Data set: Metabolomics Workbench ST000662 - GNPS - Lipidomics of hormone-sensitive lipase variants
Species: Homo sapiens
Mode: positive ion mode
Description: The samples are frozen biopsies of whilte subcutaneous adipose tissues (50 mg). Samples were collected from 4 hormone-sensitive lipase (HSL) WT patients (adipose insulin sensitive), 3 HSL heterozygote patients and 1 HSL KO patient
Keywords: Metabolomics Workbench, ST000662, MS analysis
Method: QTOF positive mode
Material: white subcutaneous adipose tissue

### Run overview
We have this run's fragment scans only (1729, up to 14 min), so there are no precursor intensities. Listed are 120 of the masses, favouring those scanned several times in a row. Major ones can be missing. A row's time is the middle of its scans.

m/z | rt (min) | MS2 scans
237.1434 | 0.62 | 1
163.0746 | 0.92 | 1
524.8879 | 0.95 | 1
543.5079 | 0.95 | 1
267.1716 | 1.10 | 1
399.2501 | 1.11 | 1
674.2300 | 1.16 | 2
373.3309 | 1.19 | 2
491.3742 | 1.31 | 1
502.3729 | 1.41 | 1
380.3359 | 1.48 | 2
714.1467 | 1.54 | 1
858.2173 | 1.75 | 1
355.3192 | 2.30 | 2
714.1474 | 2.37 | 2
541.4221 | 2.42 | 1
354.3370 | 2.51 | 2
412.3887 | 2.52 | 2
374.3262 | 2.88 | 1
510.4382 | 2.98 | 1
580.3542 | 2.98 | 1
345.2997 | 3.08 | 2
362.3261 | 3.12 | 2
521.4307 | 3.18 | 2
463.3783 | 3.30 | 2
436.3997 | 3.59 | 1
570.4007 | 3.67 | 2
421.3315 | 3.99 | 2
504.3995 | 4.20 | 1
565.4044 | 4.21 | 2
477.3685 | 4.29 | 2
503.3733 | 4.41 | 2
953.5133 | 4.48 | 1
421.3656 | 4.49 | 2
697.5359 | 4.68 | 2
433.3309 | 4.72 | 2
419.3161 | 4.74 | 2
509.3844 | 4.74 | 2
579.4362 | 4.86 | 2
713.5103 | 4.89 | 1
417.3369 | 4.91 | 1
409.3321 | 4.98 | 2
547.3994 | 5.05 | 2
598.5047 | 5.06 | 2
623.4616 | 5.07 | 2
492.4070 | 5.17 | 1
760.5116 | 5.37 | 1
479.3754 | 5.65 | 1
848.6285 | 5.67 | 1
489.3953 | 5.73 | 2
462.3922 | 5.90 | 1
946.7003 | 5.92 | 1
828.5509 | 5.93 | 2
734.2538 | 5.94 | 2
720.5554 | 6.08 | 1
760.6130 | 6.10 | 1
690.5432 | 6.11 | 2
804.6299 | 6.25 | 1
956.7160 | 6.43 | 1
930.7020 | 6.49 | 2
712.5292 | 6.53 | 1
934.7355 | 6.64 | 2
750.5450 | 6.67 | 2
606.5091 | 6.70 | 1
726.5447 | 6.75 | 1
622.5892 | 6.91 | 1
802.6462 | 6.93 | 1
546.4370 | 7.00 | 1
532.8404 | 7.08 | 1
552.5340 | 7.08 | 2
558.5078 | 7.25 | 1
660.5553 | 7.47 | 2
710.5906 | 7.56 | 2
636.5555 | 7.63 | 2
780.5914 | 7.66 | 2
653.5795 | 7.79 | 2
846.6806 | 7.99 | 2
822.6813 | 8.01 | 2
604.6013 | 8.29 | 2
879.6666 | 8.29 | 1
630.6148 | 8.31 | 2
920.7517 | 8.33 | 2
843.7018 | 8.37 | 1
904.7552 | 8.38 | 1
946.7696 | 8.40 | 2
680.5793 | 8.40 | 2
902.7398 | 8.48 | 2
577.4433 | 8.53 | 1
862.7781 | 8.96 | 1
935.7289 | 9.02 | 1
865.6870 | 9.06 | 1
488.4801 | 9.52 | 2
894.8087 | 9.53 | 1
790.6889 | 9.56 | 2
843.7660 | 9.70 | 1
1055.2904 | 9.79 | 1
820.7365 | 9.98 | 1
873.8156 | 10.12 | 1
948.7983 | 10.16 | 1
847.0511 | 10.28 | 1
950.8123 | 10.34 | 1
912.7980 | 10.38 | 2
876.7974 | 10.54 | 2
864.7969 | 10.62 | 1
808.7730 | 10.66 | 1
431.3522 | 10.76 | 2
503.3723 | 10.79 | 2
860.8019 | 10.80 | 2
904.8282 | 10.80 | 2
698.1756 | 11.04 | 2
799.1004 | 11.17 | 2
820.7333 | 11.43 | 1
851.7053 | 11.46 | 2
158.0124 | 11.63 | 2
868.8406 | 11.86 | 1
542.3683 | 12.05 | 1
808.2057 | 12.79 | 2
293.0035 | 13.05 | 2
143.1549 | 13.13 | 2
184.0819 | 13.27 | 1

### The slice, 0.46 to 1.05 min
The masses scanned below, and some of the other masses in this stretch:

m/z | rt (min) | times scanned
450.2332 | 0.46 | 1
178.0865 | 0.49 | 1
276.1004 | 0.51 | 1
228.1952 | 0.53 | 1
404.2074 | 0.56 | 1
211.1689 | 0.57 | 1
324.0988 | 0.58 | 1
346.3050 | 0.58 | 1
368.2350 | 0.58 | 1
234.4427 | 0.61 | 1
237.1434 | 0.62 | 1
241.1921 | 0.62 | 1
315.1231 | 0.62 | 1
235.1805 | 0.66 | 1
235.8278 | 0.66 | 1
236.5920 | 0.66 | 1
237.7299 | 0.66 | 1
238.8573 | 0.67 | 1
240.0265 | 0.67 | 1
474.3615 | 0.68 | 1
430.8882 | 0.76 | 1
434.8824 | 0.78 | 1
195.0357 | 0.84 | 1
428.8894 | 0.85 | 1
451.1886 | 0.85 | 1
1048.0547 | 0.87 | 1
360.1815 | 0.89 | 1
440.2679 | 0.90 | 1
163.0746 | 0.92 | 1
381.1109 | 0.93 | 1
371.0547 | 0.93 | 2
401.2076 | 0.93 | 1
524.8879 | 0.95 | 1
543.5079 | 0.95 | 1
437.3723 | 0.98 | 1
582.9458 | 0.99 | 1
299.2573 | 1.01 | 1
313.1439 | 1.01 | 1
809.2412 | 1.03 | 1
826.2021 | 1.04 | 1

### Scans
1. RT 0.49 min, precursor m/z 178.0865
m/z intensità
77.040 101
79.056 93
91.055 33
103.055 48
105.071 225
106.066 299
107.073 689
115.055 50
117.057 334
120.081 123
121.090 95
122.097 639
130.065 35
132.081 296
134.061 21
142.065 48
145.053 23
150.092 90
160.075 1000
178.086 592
Fragments: 160.075 C10H10NO+, 132.081 C9H10N+, 122.097 C8H12N+, 106.066 C7H8N+. Ion C10H12NO2+, likely [M+H]+ of C10H11NO2; structure open. Confidence 0.98.

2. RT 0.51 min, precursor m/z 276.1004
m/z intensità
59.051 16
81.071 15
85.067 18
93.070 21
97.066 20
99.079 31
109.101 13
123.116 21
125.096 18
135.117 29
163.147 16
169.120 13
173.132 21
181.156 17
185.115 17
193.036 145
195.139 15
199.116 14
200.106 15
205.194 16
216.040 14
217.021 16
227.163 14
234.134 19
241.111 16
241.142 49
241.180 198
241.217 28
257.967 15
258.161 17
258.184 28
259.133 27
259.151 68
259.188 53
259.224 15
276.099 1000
Small ions: 135.117 C10H15+, 109.101 C8H13+, 93.070 C7H9+. No confident formula. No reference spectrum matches.

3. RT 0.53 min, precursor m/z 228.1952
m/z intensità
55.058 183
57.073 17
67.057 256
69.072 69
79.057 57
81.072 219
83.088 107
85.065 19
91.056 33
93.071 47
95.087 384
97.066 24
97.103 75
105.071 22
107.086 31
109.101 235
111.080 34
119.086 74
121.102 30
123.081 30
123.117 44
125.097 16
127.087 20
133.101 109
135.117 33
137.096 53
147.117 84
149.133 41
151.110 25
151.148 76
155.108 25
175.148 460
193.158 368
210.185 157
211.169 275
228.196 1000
Fragment formulas: 211.169 C13H23O2+, 210.185 C13H24NO+, 193.158 C13H21O+, 175.148 C13H19+, 133.101 C10H13+, 109.101 C8H13+. The ion is C13H26NO2+. Confidence 1.00.

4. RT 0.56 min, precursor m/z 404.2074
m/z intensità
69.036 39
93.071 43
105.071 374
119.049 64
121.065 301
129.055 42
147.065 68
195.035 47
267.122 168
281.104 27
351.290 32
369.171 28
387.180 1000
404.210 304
Ion C22H30NO6+, likely [M+NH4]+ of C22H26O6; structure open. Confidence 0.99.
Structure candidates for C22H26O6 [M+NH4]+, most likely first:
Cc1ccc(C2OC3COC(c4ccc(C)cc4)OC3C(C(O)CO)O2)cc1 (0.47)
Cc1cccc(C2OC3COC(c4cccc(C)c4)OC3C(C(O)CO)O2)c1 (0.06)
Cc1ccccc1C1OC2COC(c3ccccc3C)OC2C(C(O)CO)O1 (0.05)
Cc1ccc(C2OCC(C3OC(c4ccc(C)cc4)OC3C(O)CO)O2)cc1 (0.04)
not listed (0.38)

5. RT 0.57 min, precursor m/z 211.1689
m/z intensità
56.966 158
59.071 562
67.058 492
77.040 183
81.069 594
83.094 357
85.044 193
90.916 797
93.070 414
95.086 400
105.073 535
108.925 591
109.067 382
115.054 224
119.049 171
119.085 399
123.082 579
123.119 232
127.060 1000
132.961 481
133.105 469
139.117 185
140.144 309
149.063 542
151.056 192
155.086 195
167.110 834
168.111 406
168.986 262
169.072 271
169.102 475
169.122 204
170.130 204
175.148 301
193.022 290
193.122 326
Mass differences fit 2 H2O to 175.148, C3H6 to 169.122. Small ions: 140.144 C9H18N+, 123.082 C8H11O+, 95.086 C7H11+, 93.070 C7H9+. No confident formula. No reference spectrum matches.

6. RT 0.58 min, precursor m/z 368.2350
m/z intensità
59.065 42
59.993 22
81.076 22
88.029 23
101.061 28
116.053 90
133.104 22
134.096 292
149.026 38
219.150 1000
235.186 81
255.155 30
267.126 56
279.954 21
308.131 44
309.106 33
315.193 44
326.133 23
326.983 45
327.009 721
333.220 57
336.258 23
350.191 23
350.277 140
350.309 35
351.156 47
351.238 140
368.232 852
Best ion formula, uncertain: C22H30N3O2+. This scan alone may not settle the call. Confidence 0.54.

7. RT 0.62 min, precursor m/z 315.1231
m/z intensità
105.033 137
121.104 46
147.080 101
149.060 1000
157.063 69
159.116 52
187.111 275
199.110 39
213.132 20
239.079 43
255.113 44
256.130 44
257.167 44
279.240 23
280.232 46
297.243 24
Fragment formulas: 187.111 C13H15O+, 149.060 C9H9O2+, 147.080 C10H11O+, 105.033 C7H5O+. Tentatively Diethylene glycol dibenzoate, O=C(OCCOCCOC(=O)c1ccccc1)c1ccccc1 (C18H18O5, [M+H]+). Confidence 0.64.
Structure candidates for C18H18O5 [M+H]+, most likely first:
Diethylene glycol dibenzoate, O=C(OCCOCCOC(=O)c1ccccc1)c1ccccc1 (0.64)
not listed (0.36)

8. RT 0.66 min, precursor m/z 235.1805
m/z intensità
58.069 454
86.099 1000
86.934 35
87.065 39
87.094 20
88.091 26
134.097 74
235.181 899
Ion C14H23N2O+, likely [M+H]+ of C14H22N2O; structure open. Much of the strong signal is not assigned to this ion.

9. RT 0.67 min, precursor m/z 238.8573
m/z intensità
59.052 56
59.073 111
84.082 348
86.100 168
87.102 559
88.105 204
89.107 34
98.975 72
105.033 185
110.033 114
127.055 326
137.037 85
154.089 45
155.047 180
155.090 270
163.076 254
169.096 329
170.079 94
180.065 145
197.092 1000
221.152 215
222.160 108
No confident formula. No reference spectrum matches.

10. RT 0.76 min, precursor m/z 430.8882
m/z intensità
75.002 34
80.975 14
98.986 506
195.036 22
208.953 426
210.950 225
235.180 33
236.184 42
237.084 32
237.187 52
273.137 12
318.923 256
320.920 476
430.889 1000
Likely inorganic or metal-containing ion. Confidence 0.80.

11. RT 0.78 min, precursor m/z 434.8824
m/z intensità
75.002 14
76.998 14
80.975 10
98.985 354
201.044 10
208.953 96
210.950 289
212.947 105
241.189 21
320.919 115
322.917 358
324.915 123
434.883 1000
Likely inorganic or metal-containing ion. Confidence 0.80.

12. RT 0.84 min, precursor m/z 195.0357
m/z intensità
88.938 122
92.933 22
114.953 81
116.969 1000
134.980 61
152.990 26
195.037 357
Likely inorganic or metal-containing ion. Confidence 0.80.

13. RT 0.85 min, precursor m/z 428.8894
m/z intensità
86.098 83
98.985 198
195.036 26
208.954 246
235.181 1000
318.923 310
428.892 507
The ion is C9H16Cl6O4P+.

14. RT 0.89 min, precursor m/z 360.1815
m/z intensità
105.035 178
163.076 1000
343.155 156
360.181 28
Tentatively Di(propylene glycol) dibenzoate, CC(COCC(C)OC(=O)c1ccccc1)OC(=O)c1ccccc1 or a related isomer (C20H22O5, [M+NH4]+). Confidence 0.58.
Structure candidates for C20H22O5 [M+NH4]+, most likely first:
Di(propylene glycol) dibenzoate, CC(COCC(C)OC(=O)c1ccccc1)OC(=O)c1ccccc1 (0.40)
3-(3-benzoyloxypropoxy)propyl benzoate, O=C(OCCCOCCCOC(=O)c1ccccc1)c1ccccc1 (0.08)
2-(2-benzoyloxypropoxy)propyl benzoate, CC(COC(=O)c1ccccc1)OCC(C)OC(=O)c1ccccc1 (0.04)
2-(1-benzoyloxypropan-2-yloxy)propyl benzoate, CC(COC(=O)c1ccccc1)OC(C)COC(=O)c1ccccc1 (0.03)
not listed (0.45)

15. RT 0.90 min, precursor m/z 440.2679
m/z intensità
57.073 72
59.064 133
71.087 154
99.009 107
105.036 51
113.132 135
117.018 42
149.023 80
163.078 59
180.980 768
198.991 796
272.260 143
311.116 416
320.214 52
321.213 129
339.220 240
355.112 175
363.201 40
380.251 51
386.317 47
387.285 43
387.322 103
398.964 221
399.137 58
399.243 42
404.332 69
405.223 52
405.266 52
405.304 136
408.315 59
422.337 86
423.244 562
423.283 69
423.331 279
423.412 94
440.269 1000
Mass differences fit NH3 to 423.244. [M+NH4]+ of C20H38O7S; probably Docusate, CCCCC(CC)COC(=O)CC(C(=O)OCC(CC)CCCC)S(=O)(=O)O or a near isomer. Confidence 0.72.
Structure candidates for C20H38O7S [M+NH4]+, most likely first:
Docusate, CCCCC(CC)COC(=O)CC(C(=O)OCC(CC)CCCC)S(=O)(=O)O (0.37)
1,4-dioctoxy-1,4-dioxobutane-2-sulfonic acid, CCCCCCCCOC(=O)CC(C(=O)OCCCCCCCC)S(=O)(=O)O (0.19)
1,4-bis(2-methylheptoxy)-1,4-dioxobutane-2-sulfonic acid, CCCCCC(C)COC(=O)CC(C(=O)OCC(C)CCCCC)S(=O)(=O)O (0.08)
1,4-di(octan-3-yloxy)-1,4-dioxobutane-2-sulfonic acid, CCCCCC(CC)OC(=O)CC(C(=O)OC(CC)CCCCC)S(=O)(=O)O (0.06)
1,4-di(octan-2-yloxy)-1,4-dioxobutane-2-sulfonic acid, CCCCCCC(C)OC(=O)CC(C(=O)OC(C)CCCCCC)S(=O)(=O)O (0.06)
not listed (0.24)

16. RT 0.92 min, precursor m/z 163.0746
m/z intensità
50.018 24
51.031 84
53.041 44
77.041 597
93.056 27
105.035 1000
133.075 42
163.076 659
Best ion formula, uncertain: C10H11O2+. This spectrum alone may not be enough to confirm it. Confidence 0.80.
Structure candidates for C10H10O2 [M+H]+, most likely first:
Allyl benzoate, C=CCOC(=O)c1ccccc1 (0.23)
Benzoylacetone, CC(=O)CC(=O)c1ccccc1 (0.05)
cyclopropyl benzoate, O=C(OC1CC1)c1ccccc1 (0.03)
not listed (0.69)

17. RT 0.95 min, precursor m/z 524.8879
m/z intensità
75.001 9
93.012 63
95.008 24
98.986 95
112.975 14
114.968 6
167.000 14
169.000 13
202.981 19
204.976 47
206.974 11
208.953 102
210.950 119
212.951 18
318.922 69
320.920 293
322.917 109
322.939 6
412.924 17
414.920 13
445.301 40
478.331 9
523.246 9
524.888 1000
Likely inorganic or metal-containing ion. Confidence 0.80.

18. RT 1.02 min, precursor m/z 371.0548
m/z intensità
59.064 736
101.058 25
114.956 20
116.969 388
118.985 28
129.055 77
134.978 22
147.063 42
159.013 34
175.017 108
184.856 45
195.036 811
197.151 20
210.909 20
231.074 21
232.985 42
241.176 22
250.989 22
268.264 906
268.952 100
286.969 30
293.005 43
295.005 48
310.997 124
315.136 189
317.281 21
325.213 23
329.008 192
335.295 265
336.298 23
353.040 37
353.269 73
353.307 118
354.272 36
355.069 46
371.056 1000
Mass differences fit C3H6 to 329.008. Small ions: 129.055 C6H9O3+. No confident formula. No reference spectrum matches.

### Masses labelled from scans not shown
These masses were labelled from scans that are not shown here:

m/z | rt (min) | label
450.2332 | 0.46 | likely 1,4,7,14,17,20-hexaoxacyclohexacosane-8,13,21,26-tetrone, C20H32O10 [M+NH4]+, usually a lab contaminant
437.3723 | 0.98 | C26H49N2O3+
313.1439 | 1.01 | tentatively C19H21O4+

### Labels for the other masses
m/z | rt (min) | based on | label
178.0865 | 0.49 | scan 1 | probably C10H11NO2 [M+H]+
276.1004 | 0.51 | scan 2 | unlabelled
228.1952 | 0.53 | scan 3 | C13H26NO2+
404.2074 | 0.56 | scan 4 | probably C22H26O6 [M+NH4]+
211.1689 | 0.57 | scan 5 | unlabelled
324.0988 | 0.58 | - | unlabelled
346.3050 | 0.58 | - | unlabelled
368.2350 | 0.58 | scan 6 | tentatively C22H30N3O2+
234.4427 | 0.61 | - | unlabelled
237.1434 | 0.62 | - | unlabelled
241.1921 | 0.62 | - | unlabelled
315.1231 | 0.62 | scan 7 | tentatively Diethylene glycol dibenzoate, C18H18O5 [M+H]+, usually a lab contaminant
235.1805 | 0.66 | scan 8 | probably C14H22N2O [M+H]+ (the spectrum may be mixed)
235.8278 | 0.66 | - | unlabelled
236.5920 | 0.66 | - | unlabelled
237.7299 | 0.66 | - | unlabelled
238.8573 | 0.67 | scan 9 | unlabelled
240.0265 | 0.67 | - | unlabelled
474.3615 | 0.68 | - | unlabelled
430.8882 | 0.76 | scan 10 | probably an inorganic or metal-containing ion
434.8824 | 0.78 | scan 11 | probably an inorganic or metal-containing ion
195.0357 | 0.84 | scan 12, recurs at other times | probably an inorganic or metal-containing ion (perhaps background, or a peak's tail)
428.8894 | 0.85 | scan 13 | probably C9H16Cl6O4P+
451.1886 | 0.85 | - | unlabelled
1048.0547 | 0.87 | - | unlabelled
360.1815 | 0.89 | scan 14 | tentatively Di(propylene glycol) dibenzoate or an isomer, C20H22O5 [M+NH4]+, usually a lab contaminant
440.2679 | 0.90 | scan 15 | likely Docusate or an isomer, C20H38O7S [M+NH4]+, usually a lab contaminant
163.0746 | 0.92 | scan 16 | tentatively C10H11O2+
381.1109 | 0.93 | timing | probably [M+K]+ of the molecule that gives 360.1815 (tentatively Di(propylene glycol) dibenzoate or an isomer), usually a lab contaminant
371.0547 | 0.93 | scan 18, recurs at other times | unlabelled (perhaps background, or a peak's tail)
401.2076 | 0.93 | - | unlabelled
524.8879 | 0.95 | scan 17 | probably an inorganic or metal-containing ion
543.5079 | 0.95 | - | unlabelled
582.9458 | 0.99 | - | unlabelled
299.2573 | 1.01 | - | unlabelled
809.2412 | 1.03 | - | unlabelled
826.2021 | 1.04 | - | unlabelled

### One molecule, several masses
- At 0.89 min, 2 masses probably come from one molecule, tentatively Di(propylene glycol) dibenzoate or an isomer (C20H22O5), usually a lab contaminant: 360.1815 [M+NH4]+ and 381.1109 [M+K]+.